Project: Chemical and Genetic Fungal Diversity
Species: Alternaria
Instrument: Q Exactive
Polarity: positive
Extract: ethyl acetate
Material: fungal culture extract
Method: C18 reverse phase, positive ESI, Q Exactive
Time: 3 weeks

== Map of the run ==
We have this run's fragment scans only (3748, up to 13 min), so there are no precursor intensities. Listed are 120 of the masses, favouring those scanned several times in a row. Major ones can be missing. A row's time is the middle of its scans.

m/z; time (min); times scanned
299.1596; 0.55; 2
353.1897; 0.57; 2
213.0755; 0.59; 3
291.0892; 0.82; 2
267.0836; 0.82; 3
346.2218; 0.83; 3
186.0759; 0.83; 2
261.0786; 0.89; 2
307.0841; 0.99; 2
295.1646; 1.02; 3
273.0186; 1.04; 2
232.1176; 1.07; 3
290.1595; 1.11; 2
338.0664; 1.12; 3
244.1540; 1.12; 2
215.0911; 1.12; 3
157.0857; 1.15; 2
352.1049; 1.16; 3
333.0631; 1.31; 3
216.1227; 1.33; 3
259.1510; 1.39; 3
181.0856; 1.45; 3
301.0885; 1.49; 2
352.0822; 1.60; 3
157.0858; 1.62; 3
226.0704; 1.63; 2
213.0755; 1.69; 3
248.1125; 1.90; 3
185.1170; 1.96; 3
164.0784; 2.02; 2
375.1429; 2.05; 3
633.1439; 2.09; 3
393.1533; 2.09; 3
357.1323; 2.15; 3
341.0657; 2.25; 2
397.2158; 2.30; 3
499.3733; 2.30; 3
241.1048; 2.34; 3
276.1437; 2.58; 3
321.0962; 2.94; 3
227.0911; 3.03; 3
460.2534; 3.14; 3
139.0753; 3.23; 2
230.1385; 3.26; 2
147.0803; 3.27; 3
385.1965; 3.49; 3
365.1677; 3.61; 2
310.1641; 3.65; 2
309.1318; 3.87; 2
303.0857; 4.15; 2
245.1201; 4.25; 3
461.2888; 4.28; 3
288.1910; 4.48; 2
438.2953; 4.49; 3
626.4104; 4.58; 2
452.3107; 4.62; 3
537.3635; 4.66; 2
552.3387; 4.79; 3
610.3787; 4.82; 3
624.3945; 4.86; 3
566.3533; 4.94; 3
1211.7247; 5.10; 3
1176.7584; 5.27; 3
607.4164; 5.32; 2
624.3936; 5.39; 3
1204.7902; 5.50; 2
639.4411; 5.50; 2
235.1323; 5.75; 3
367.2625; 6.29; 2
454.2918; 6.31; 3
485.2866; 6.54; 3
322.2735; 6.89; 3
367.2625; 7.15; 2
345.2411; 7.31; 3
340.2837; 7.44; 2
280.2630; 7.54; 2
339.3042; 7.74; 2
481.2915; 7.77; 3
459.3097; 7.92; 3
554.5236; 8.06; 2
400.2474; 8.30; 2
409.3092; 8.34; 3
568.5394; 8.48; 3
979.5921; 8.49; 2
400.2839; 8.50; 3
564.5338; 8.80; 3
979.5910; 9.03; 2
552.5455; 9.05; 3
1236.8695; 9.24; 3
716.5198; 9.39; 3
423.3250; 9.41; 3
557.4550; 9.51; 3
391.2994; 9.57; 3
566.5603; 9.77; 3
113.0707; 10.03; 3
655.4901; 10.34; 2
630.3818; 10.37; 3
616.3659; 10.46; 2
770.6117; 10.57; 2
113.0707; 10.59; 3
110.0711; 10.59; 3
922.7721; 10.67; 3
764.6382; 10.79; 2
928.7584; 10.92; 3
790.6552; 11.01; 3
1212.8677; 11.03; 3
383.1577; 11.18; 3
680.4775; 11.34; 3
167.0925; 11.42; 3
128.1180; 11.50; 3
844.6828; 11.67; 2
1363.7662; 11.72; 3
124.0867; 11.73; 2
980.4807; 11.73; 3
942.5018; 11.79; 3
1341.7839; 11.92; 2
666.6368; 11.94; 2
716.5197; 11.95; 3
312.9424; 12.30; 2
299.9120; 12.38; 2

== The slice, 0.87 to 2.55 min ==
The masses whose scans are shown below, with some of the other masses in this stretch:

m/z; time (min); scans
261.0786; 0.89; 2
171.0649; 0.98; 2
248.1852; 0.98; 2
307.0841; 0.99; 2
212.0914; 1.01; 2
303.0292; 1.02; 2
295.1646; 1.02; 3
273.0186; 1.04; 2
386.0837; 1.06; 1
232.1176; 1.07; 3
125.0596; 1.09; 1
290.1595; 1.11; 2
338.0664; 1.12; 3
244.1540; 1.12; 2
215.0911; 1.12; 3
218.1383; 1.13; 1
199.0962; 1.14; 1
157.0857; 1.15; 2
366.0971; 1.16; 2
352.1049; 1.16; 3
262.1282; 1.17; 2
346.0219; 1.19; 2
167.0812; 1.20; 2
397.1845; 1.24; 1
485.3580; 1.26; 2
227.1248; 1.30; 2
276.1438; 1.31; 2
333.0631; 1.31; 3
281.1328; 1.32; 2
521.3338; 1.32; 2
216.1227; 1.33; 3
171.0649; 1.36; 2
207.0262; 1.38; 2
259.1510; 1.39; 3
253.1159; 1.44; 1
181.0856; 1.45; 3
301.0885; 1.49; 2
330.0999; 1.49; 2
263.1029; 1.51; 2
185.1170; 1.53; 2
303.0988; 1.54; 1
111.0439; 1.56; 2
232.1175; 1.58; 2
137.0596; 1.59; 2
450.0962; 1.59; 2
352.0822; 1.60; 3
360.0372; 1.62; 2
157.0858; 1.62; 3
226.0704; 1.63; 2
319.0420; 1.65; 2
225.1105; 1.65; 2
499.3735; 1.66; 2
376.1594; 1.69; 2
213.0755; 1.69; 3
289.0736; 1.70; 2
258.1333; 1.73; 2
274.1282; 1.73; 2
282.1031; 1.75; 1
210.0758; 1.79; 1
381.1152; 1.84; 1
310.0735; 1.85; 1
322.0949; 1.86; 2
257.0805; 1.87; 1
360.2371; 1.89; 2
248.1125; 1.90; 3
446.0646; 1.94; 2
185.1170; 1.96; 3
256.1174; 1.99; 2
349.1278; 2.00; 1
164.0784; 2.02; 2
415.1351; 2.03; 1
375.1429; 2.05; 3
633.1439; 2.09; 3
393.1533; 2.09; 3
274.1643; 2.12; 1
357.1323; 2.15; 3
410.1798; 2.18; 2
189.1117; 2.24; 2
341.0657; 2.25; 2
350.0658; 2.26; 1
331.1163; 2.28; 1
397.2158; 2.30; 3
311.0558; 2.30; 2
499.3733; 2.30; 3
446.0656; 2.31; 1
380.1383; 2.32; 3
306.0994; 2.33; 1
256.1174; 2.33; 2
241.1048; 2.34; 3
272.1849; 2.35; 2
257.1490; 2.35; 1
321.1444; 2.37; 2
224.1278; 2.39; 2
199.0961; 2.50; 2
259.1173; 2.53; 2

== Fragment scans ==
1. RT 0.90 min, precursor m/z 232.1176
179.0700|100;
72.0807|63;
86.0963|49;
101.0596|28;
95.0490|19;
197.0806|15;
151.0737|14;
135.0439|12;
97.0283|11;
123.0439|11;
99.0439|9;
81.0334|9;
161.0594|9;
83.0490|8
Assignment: Composition C10H18NO5+; not identified further. (p = 1.00).
Assigned peaks:
- 197.0806 C10H13O4+
- 179.0700 C10H11O3+
- 161.0594 C10H9O2+
- 135.0439 C8H7O2+
- 123.0439 C7H7O2+
- 101.0596 C5H9O2+
- 99.0439 C5H7O2+
- 97.0283 C5H5O2+
- 95.0490 C6H7O+
- 83.0490 C5H7O+
- 81.0334 C5H5O+

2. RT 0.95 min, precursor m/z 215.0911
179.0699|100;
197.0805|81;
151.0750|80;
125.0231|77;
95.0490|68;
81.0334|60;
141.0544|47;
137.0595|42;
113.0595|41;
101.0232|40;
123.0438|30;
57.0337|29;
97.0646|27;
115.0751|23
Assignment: Likely formula C10H14O5 ([M+H]+, ion C10H15O5+). (p = 0.91).
Assigned peaks:
- 197.0805 C10H13O4+
- 179.0699 C10H11O3+
- 151.0750 C9H11O2+
- 141.0544 C7H9O3+
- 137.0595 C8H9O2+
- 125.0231 C6H5O3+
- 123.0438 C7H7O2+
- 115.0751 C6H11O2+
- 113.0595 C6H9O2+
- 101.0232 C4H5O3+
- 97.0646 C6H9O+
- 95.0490 C6H7O+
- 81.0334 C5H5O+
- 57.0337 C3H5O+

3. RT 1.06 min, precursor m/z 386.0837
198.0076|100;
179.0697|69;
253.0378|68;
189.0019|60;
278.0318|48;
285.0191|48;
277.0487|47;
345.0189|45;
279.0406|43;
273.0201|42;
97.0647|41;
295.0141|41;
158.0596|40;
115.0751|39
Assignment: Low-mass fragments fit 115.0751 C6H11O2+, 97.0647 C6H9O+. Formula: undetermined. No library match.

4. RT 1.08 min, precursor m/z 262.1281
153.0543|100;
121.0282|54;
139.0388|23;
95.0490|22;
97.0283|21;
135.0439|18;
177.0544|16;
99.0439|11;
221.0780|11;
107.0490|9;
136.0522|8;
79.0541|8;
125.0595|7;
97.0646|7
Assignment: Likely formula C11H16O6 ([M+NH4]+, ion C11H20NO6+). (p = 0.94).
Assigned peaks:
- 177.0544 C10H9O3+
- 153.0543 C8H9O3+
- 139.0388 C7H7O3+
- 135.0439 C8H7O2+
- 125.0595 C7H9O2+
- 121.0282 C7H5O2+
- 107.0490 C7H7O+
- 99.0439 C5H7O2+
- 97.0646 C6H9O+
- 97.0283 C5H5O2+
- 95.0490 C6H7O+
- 79.0541 C6H7+

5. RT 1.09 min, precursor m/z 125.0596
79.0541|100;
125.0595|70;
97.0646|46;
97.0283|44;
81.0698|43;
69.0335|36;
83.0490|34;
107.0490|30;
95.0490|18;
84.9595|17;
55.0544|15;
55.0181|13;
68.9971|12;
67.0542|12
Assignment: Composition C7H9O2+; not identified further. (p = 1.00).
Assigned peaks:
- 125.0595 C7H9O2+ (precursor)
- 107.0490 C7H7O+
- 97.0646 C6H9O+
- 97.0283 C5H5O2+
- 95.0490 C6H7O+
- 83.0490 C5H7O+
- 81.0698 C6H9+
- 79.0541 C6H7+
- 69.0335 C4H5O+
- 68.9971 C3HO2+
- 67.0542 C5H7+
- 55.0544 C4H7+
- 55.0181 C3H3O+

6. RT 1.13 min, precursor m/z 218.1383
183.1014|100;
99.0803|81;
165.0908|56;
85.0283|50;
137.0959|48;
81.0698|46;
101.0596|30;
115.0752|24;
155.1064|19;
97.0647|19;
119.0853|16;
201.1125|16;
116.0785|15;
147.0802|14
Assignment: Composition C10H20NO4+; not identified further. (p = 1.00).
Assigned peaks:
- 201.1125 C10H17O4+
- 183.1014 C10H15O3+
- 165.0908 C10H13O2+
- 155.1064 C9H15O2+
- 147.0802 C10H11O+
- 137.0959 C9H13O+
- 119.0853 C9H11+
- 115.0752 C6H11O2+
- 101.0596 C5H9O2+
- 99.0803 C6H11O+
- 97.0647 C6H9O+
- 85.0283 C4H5O2+
- 81.0698 C6H9+

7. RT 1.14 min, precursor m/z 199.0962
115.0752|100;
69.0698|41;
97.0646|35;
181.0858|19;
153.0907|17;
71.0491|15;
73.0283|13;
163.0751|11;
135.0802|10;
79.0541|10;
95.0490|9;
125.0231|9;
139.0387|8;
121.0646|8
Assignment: Composition C10H15O4+; not identified further. (p = 1.00).
Assigned peaks:
- 181.0858 C10H13O3+
- 163.0751 C10H11O2+
- 153.0907 C9H13O2+
- 139.0387 C7H7O3+
- 135.0802 C9H11O+
- 125.0231 C6H5O3+
- 121.0646 C8H9O+
- 115.0752 C6H11O2+
- 97.0646 C6H9O+
- 95.0490 C6H7O+
- 79.0541 C6H7+
- 73.0283 C3H5O2+
- 71.0491 C4H7O+
- 69.0698 C5H9+

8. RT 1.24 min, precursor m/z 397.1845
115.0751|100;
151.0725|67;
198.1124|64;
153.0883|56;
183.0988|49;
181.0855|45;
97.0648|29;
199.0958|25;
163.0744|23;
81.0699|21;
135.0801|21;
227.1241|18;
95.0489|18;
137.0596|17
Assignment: Low-mass fragments fit 137.0596 C8H9O2+, 135.0801 C9H11O+, 115.0751 C6H11O2+, 97.0648 C6H9O+, 95.0489 C6H7O+, 81.0699 C6H9+. Formula: undetermined. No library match.

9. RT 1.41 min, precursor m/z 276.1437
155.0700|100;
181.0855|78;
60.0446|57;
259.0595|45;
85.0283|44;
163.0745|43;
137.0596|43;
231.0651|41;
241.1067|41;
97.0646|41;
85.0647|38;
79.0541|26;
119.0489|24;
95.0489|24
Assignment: Composition C12H22NO6+; not identified further. A better scan would help confirm this. (p = 0.93).
Assigned peaks:
- 241.1067 C12H17O5+
- 181.0855 C10H13O3+
- 163.0745 C10H11O2+
- 155.0700 C8H11O3+
- 137.0596 C8H9O2+
- 119.0489 C8H7O+
- 97.0646 C6H9O+
- 95.0489 C6H7O+
- 85.0647 C5H9O+
- 85.0283 C4H5O2+
- 79.0541 C6H7+

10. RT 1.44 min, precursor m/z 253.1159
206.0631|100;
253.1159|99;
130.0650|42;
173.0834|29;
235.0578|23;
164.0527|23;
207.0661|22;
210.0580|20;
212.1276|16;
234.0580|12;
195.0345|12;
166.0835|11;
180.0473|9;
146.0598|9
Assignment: Formula: undetermined. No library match.

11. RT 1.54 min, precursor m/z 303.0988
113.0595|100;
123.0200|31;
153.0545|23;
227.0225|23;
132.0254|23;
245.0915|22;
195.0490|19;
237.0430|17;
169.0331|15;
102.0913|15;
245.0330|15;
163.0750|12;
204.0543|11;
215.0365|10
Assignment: Tentative composition C14H20ClO5+. (p = 0.64).
Assigned peaks:
- 163.0750 C10H11O2+
- 153.0545 C8H9O3+
- 123.0200 C4H8ClO2+
- 113.0595 C6H9O2+
Chance of each structure for C14H19ClO5 [M+H]+:
- C=C(C)C(=O)OCCOC(=O)C1CCCCC1C(=O)Cl: 0.38
- not listed: 0.62

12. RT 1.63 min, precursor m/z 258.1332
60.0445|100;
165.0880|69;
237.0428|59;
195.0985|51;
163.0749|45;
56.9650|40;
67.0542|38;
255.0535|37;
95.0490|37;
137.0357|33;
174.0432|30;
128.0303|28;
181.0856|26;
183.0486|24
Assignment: Composition C12H20NO5+; not identified further. Some main peaks are unassigned, so the spectrum may be mixed.

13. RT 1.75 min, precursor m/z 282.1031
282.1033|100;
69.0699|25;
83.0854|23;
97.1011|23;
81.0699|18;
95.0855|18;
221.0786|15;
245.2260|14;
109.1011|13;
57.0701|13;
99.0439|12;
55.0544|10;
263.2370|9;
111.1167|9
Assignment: Low-mass fragments fit 81.0699 C6H9+, 69.0699 C5H9+, 57.0701 C4H9+, 55.0544 C4H7+. Tentative formulas, best first: C18H17ClN+ 0.41. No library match.

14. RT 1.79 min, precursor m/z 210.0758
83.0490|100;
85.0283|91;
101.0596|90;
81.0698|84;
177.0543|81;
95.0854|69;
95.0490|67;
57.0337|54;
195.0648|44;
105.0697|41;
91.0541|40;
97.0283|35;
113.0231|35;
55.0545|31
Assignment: Tentative composition C10H12NO4+. (p = 0.83).
Assigned peaks:
- 113.0231 C5H5O3+
- 105.0697 C8H9+
- 101.0596 C5H9O2+
- 97.0283 C5H5O2+
- 95.0854 C7H11+
- 95.0490 C6H7O+
- 91.0541 C7H7+
- 85.0283 C4H5O2+
- 83.0490 C5H7O+
- 81.0698 C6H9+
- 57.0337 C3H5O+
- 55.0545 C4H7+

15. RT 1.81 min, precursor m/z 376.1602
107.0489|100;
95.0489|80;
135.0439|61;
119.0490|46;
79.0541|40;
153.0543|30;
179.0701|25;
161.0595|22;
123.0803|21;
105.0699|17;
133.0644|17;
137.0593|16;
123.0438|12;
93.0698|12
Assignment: Likely formula C16H22O9 ([M+NH4]+, ion C16H26NO9+). (p = 0.99).
Assigned peaks:
- 179.0701 C10H11O3+
- 161.0595 C10H9O2+
- 153.0543 C8H9O3+
- 137.0593 C8H9O2+
- 135.0439 C8H7O2+
- 133.0644 C9H9O+
- 123.0803 C8H11O+
- 123.0438 C7H7O2+
- 119.0490 C8H7O+
- 107.0489 C7H7O+
- 105.0699 C8H9+
- 95.0489 C6H7O+
- 93.0698 C7H9+
- 79.0541 C6H7+

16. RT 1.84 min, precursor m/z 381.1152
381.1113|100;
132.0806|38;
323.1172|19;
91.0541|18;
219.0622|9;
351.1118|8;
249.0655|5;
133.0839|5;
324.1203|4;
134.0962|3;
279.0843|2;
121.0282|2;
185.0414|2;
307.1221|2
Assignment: Precursor loses C6H10O5 to 219.0622. Low-mass fragments fit 134.0962 C9H12N+, 132.0806 C9H10N+, 91.0541 C7H7+. Formula: undetermined. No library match.

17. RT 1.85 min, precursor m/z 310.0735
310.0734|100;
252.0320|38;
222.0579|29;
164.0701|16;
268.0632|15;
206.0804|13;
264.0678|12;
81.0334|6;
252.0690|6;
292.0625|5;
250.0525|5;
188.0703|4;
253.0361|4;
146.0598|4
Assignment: Likely formula C14H15NO5S ([M+H]+, ion C14H16NO5S+). (p = 0.84).
Assigned peaks:
- 310.0734 C14H16NO5S+ (precursor)
- 292.0625 C14H14NO4S+
- 268.0632 C12H14NO4S+
- 264.0678 C13H14NO3S+
- 252.0690 C12H14NO3S+
- 252.0320 C11H10NO4S+
- 250.0525 C12H12NO3S+
- 222.0579 C11H12NO2S+
- 206.0804 C11H12NO3+
- 188.0703 C11H10NO2+
- 164.0701 C9H10NO2+
- 146.0598 C9H8NO+
- 81.0334 C5H5O+

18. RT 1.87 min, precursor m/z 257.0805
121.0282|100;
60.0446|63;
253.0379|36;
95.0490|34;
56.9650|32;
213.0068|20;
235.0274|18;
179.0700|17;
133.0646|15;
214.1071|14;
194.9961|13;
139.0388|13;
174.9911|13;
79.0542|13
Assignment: Likely formula C15H12O4 ([M+H]+, ion C15H13O4+). Some main peaks are unassigned, so the spectrum may be mixed.

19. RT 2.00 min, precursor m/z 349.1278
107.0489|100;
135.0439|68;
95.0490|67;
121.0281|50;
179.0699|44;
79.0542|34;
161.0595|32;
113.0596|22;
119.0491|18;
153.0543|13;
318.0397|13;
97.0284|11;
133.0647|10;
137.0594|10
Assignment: Tentative composition C18H21O7+. (p = 0.63).
Assigned peaks:
- 179.0699 C10H11O3+
- 161.0595 C10H9O2+
- 153.0543 C8H9O3+
- 137.0594 C8H9O2+
- 135.0439 C8H7O2+
- 133.0647 C9H9O+
- 121.0281 C7H5O2+
- 119.0491 C8H7O+
- 113.0596 C6H9O2+
- 107.0489 C7H7O+
- 97.0284 C5H5O2+
- 95.0490 C6H7O+
- 79.0542 C6H7+

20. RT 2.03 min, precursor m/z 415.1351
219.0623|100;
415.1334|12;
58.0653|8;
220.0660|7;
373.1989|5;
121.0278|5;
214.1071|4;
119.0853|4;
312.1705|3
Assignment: Composition C20H24NaO8+; not identified further. (p = 0.93).
Assigned peaks:
- 415.1334 C20H24NaO8+ (precursor)
- 219.0623 C10H12NaO4+
- 121.0278 C7H5O2+

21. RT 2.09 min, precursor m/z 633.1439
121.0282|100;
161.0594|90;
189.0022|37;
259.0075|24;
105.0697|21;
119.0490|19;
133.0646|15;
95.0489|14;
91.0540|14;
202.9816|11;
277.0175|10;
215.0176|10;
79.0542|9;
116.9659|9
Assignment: Ion C29H29O16+; neutral C29H28O16, RDBE 16; structure open.
Assigned peaks:
- 259.0075 C9H7O9+
- 215.0176 C8H7O7+
- 189.0022 C6H5O7+
- 161.0594 C10H9O2+
- 133.0646 C9H9O+
- 121.0282 C7H5O2+
- 119.0490 C8H7O+
- 105.0697 C8H9+
- 95.0489 C6H7O+
- 91.0540 C7H7+
- 79.0542 C6H7+

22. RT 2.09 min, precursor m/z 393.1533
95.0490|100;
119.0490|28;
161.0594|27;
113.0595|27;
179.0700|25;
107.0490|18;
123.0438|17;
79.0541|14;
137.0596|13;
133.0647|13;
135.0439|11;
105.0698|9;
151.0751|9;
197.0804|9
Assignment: Tentative composition C20H25O8+. (p = 0.81).
Assigned peaks:
- 197.0804 C10H13O4+
- 179.0700 C10H11O3+
- 161.0594 C10H9O2+
- 151.0751 C9H11O2+
- 137.0596 C8H9O2+
- 135.0439 C8H7O2+
- 133.0647 C9H9O+
- 123.0438 C7H7O2+
- 119.0490 C8H7O+
- 113.0595 C6H9O2+
- 107.0490 C7H7O+
- 105.0698 C8H9+
- 95.0490 C6H7O+
- 79.0541 C6H7+
Chance of each structure:
- Vermiculine, CC(=O)CC1CCC(=O)C=CC(=O)OC(CC(C)=O)CCC(=O)C=CC(=O)O1 as [M+H]+: 0.19
- Diplopyrone, CC(O)C1C=CC2OC(=O)C=CC2O1 as [2M+H]+: 0.10
- Diplobifuranylone D, CC(O)C1C=CC(C2C=CC(=O)O2)O1 as [2M+H]+: 0.03
- not listed: 0.68

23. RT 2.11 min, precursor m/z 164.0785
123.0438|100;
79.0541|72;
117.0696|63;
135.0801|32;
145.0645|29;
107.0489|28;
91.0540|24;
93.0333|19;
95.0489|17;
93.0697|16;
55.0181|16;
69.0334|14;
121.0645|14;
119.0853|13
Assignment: Low-mass fragments fit 95.0489 C6H7O+, 69.0334 C4H5O+, 55.0181 C3H3O+. Formula: undetermined. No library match.

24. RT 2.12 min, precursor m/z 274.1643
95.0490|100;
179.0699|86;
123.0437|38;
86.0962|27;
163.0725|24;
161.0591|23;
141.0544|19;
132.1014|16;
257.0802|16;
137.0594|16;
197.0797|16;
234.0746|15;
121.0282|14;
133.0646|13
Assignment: Tentative composition C13H24NO5+. (p = 0.86).
Assigned peaks:
- 197.0797 C10H13O4+
- 179.0699 C10H11O3+
- 161.0591 C10H9O2+
- 141.0544 C7H9O3+
- 137.0594 C8H9O2+
- 133.0646 C9H9O+
- 123.0437 C7H7O2+
- 121.0282 C7H5O2+
- 95.0490 C6H7O+

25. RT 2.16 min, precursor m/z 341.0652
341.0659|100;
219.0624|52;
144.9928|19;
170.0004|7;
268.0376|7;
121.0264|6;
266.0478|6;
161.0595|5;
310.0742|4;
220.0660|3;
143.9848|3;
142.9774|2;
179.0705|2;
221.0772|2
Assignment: Likely formula C13H18O7S ([M+Na]+, ion C13H18NaO7S+). (p = 0.91).
Assigned peaks:
- 341.0659 C13H18NaO7S+ (precursor)
- 268.0376 C10H13NaO5S+•
- 221.0772 C10H14NaO4+
- 219.0624 C10H12NaO4+
- 179.0705 C10H11O3+
- 161.0595 C10H9O2+
- 144.9928 C3H6NaO3S+
- 142.9774 C3H4NaO3S+
- 121.0264 C5H6NaO2+

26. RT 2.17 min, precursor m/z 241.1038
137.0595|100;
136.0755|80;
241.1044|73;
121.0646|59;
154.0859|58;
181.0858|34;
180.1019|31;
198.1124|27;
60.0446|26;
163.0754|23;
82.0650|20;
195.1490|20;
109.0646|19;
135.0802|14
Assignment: Low-mass fragments fit 136.0755 C8H10NO+, 60.0446 C2H6NO+. Formula: undetermined. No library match.

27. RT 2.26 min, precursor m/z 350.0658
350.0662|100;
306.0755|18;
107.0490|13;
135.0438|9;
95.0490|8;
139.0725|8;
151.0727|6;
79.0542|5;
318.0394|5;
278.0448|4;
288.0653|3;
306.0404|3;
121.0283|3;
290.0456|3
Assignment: Precursor loses CH4O to 318.0394, CO2 to 306.0755, C2H4O2 to 290.0456. Low-mass fragments fit 107.0490 C7H7O+, 95.0490 C6H7O+, 79.0542 C6H7+. Formula: undetermined. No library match.

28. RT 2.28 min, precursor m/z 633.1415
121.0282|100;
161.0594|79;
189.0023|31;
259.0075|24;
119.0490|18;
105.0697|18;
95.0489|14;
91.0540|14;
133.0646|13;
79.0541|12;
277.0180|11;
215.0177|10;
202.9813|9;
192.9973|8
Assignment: Tentative formulas, best first: C27H30NaO16+ 0.64. The first would be C27H30O16 as [M+Na]+. If C27H30NaO16+: fragment formulas: 277.0180 C9H9O10+, 259.0075 C9H7O9+, 215.0177 C8H7O7+, 192.9973 C5H5O8+, 189.0023 C6H5O7+, 161.0594 C10H9O2+, 133.0646 C9H9O+, 121.0282 C7H5O2+, 119.0490 C8H7O+, 105.0697 C8H9+, 95.0489 C6H7O+, 91.0540 C7H7+, 79.0541 C6H7+. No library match.

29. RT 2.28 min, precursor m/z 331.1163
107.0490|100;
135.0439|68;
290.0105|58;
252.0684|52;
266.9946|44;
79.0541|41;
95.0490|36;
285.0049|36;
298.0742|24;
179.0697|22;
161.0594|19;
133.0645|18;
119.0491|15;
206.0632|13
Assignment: Composition C18H19O6+; not identified further. (p = 0.92).
Assigned peaks:
- 179.0697 C10H11O3+
- 161.0594 C10H9O2+
- 135.0439 C8H7O2+
- 133.0645 C9H9O+
- 119.0491 C8H7O+
- 107.0490 C7H7O+
- 95.0490 C6H7O+
- 79.0541 C6H7+

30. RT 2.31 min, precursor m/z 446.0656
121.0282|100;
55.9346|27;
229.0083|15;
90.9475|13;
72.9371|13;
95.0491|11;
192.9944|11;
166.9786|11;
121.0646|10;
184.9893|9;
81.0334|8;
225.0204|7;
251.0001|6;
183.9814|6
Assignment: Low-mass fragments fit 121.0646 C8H9O+, 95.0491 C6H7O+, 81.0334 C5H5O+. Formula: undetermined. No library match.

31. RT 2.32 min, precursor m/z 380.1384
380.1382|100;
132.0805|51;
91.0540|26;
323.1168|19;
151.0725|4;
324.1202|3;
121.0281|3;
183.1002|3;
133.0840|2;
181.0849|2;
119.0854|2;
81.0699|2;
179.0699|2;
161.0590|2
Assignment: [M+H]+ of C24H17N3O2; best candidate, uncertain: Benzomalvin B, CN1C(=O)c2ccccc2-n2c(nc3ccccc3c2=O)C1=Cc1ccccc1. (p = 0.69).
Assigned peaks:
- 380.1382 C24H18N3O2+ (precursor)
- 323.1168 C22H15N2O+
- 132.0805 C9H10N+
- 121.0281 C7H5O2+
- 91.0540 C7H7+
Chance of each structure for C24H17N3O2 [M+H]+:
- Benzomalvin B, CN1C(=O)c2ccccc2-n2c(nc3ccccc3c2=O)C1=Cc1ccccc1: 0.69
- not listed: 0.31

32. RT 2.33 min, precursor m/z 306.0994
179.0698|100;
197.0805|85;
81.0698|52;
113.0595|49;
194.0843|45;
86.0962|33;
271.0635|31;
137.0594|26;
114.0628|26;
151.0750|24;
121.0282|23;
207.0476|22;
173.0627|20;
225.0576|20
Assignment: Composition C12H20NO6S+; not identified further. (p = 0.93).
Assigned peaks:
- 271.0635 C12H15O5S+
- 225.0576 C11H13O3S+
- 207.0476 C11H11O2S+
- 197.0805 C10H13O4+
- 194.0843 C7H16NO3S+
- 179.0698 C10H11O3+
- 173.0627 C8H13O2S+
- 151.0750 C9H11O2+
- 137.0594 C8H9O2+
- 121.0282 C7H5O2+
- 113.0595 C6H9O2+
- 81.0698 C6H9+

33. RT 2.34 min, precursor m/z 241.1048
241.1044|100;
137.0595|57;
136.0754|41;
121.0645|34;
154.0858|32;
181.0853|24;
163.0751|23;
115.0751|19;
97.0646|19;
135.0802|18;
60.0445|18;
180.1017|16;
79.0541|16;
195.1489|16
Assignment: Low-mass fragments fit 136.0754 C8H10NO+, 115.0751 C6H11O2+, 97.0646 C6H9O+, 79.0541 C6H7+, 60.0445 C2H6NO+. Formula: undetermined. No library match.

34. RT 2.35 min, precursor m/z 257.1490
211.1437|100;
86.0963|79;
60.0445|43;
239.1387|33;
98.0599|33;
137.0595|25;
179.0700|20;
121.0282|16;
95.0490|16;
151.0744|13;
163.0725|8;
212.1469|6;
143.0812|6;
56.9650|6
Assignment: Composition C12H21N2O4+; not identified further. (p = 1.00).
Assigned peaks:
- 239.1387 C12H19N2O3+
- 211.1437 C11H19N2O2+
- 179.0700 C10H11O3+
- 151.0744 C9H11O2+
- 143.0812 C6H11N2O2+
- 137.0595 C8H9O2+
- 121.0282 C7H5O2+
- 98.0599 C5H8NO+
- 95.0490 C6H7O+
- 86.0963 C5H12N+
- 60.0445 C2H6NO+

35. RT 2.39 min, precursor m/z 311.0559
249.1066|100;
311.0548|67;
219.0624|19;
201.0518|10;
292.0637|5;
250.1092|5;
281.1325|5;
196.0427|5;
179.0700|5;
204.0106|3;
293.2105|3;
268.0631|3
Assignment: Tentative composition C12H16NaO6S+. This ion alone may not settle the call.

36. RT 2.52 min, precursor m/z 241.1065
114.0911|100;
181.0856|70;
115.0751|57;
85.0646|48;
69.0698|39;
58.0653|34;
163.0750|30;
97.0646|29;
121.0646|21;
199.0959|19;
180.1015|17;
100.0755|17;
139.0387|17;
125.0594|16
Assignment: Likely formula C12H16O5 ([M+H]+, ion C12H17O5+). (p = 0.80).
Assigned peaks:
- 199.0959 C10H15O4+
- 181.0856 C10H13O3+
- 163.0750 C10H11O2+
- 139.0387 C7H7O3+
- 125.0594 C7H9O2+
- 121.0646 C8H9O+
- 115.0751 C6H11O2+
- 97.0646 C6H9O+
- 85.0646 C5H9O+
- 69.0698 C5H9+

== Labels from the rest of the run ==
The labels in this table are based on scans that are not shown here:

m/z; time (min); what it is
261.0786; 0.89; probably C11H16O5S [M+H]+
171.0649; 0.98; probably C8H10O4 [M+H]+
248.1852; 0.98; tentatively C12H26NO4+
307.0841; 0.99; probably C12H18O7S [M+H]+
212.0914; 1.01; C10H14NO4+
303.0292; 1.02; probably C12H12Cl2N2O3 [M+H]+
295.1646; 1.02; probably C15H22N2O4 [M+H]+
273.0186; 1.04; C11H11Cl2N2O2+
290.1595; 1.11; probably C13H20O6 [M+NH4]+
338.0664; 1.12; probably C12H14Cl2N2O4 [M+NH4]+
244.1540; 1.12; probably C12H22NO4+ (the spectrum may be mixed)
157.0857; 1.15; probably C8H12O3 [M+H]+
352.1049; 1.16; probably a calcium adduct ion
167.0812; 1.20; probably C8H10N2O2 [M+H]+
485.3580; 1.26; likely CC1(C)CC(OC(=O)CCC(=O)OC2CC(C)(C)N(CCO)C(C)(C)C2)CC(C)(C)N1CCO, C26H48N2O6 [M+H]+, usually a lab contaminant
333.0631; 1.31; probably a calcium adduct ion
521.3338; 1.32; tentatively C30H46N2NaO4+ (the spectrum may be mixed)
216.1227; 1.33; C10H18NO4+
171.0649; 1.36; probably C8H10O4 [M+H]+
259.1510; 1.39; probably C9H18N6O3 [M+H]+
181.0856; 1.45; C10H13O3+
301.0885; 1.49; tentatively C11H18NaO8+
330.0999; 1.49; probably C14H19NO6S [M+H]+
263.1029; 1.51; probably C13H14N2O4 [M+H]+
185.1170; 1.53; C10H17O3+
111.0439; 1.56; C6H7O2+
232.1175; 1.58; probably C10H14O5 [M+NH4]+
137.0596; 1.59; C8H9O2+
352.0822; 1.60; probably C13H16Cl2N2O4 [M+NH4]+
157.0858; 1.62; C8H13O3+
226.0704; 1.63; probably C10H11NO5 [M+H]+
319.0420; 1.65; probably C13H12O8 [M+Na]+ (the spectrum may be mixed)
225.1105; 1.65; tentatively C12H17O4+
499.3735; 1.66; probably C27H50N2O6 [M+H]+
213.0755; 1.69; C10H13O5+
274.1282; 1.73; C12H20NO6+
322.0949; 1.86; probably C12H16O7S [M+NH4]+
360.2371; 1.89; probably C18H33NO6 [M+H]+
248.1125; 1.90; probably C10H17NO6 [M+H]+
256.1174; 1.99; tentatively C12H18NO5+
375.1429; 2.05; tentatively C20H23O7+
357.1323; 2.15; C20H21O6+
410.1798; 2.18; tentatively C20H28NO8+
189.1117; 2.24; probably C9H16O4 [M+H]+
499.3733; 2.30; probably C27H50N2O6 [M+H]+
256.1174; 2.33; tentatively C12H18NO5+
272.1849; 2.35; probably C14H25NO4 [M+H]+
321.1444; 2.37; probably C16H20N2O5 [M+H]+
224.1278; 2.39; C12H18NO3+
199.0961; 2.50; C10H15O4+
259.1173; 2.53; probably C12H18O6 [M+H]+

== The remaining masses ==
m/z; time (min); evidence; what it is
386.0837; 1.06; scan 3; not assigned
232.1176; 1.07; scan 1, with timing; probably [M+NH4]+ of the molecule that gives 215.0911 (C10H14O5)
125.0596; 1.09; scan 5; C7H9O2+
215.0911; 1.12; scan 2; probably C10H14O5 [M+H]+
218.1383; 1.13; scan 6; C10H20NO4+
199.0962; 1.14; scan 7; C10H15O4+
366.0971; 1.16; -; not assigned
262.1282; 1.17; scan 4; probably C11H16O6 [M+NH4]+
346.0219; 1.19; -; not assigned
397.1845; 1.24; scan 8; not assigned
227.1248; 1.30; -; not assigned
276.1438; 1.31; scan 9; probably C12H22NO6+
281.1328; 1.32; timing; probably [M+Na]+ of the molecule that gives 259.1510 (C9H18N6O3)
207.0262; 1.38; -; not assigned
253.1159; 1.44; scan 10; not assigned
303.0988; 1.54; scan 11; tentatively C14H20ClO5+
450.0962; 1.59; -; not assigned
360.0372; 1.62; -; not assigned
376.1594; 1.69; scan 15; probably C16H22O9 [M+NH4]+
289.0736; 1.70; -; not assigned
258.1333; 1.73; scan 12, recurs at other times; probably C12H20NO5+ (the spectrum may be mixed) (perhaps background, or a peak's tail)
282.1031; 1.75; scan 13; not assigned
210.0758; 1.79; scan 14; tentatively C10H12NO4+
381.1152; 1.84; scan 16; not assigned
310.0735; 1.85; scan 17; probably C14H15NO5S [M+H]+
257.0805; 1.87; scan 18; probably C15H12O4 [M+H]+ (the spectrum may be mixed)
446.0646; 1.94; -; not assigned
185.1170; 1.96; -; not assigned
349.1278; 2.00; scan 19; tentatively C18H21O7+
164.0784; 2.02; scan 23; not assigned
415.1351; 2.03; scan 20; C20H24NaO8+
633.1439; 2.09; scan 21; C29H29O16+
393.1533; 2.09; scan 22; tentatively C20H25O8+
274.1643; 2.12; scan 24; tentatively C13H24NO5+
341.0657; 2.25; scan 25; probably C13H18O7S [M+Na]+
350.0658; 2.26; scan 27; not assigned
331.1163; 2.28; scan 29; C18H19O6+
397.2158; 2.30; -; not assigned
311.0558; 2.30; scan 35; tentatively C12H16NaO6S+
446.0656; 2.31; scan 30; not assigned
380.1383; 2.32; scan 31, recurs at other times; tentatively Benzomalvin B, C24H17N3O2 [M+H]+ (perhaps background, or a peak's tail)
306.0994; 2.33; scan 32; C12H20NO6S+
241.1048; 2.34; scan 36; probably C12H16O5 [M+H]+
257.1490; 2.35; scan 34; C12H21N2O4+

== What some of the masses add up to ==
- At 1.12 min, 2 masses probably come from one molecule, C10H14O5: 215.0911 [M+H]+ and 232.1176 [M+NH4]+.
- At 1.39 min, 2 masses probably come from one molecule, C9H18N6O3: 259.1510 [M+H]+ and 281.1328 [M+Na]+.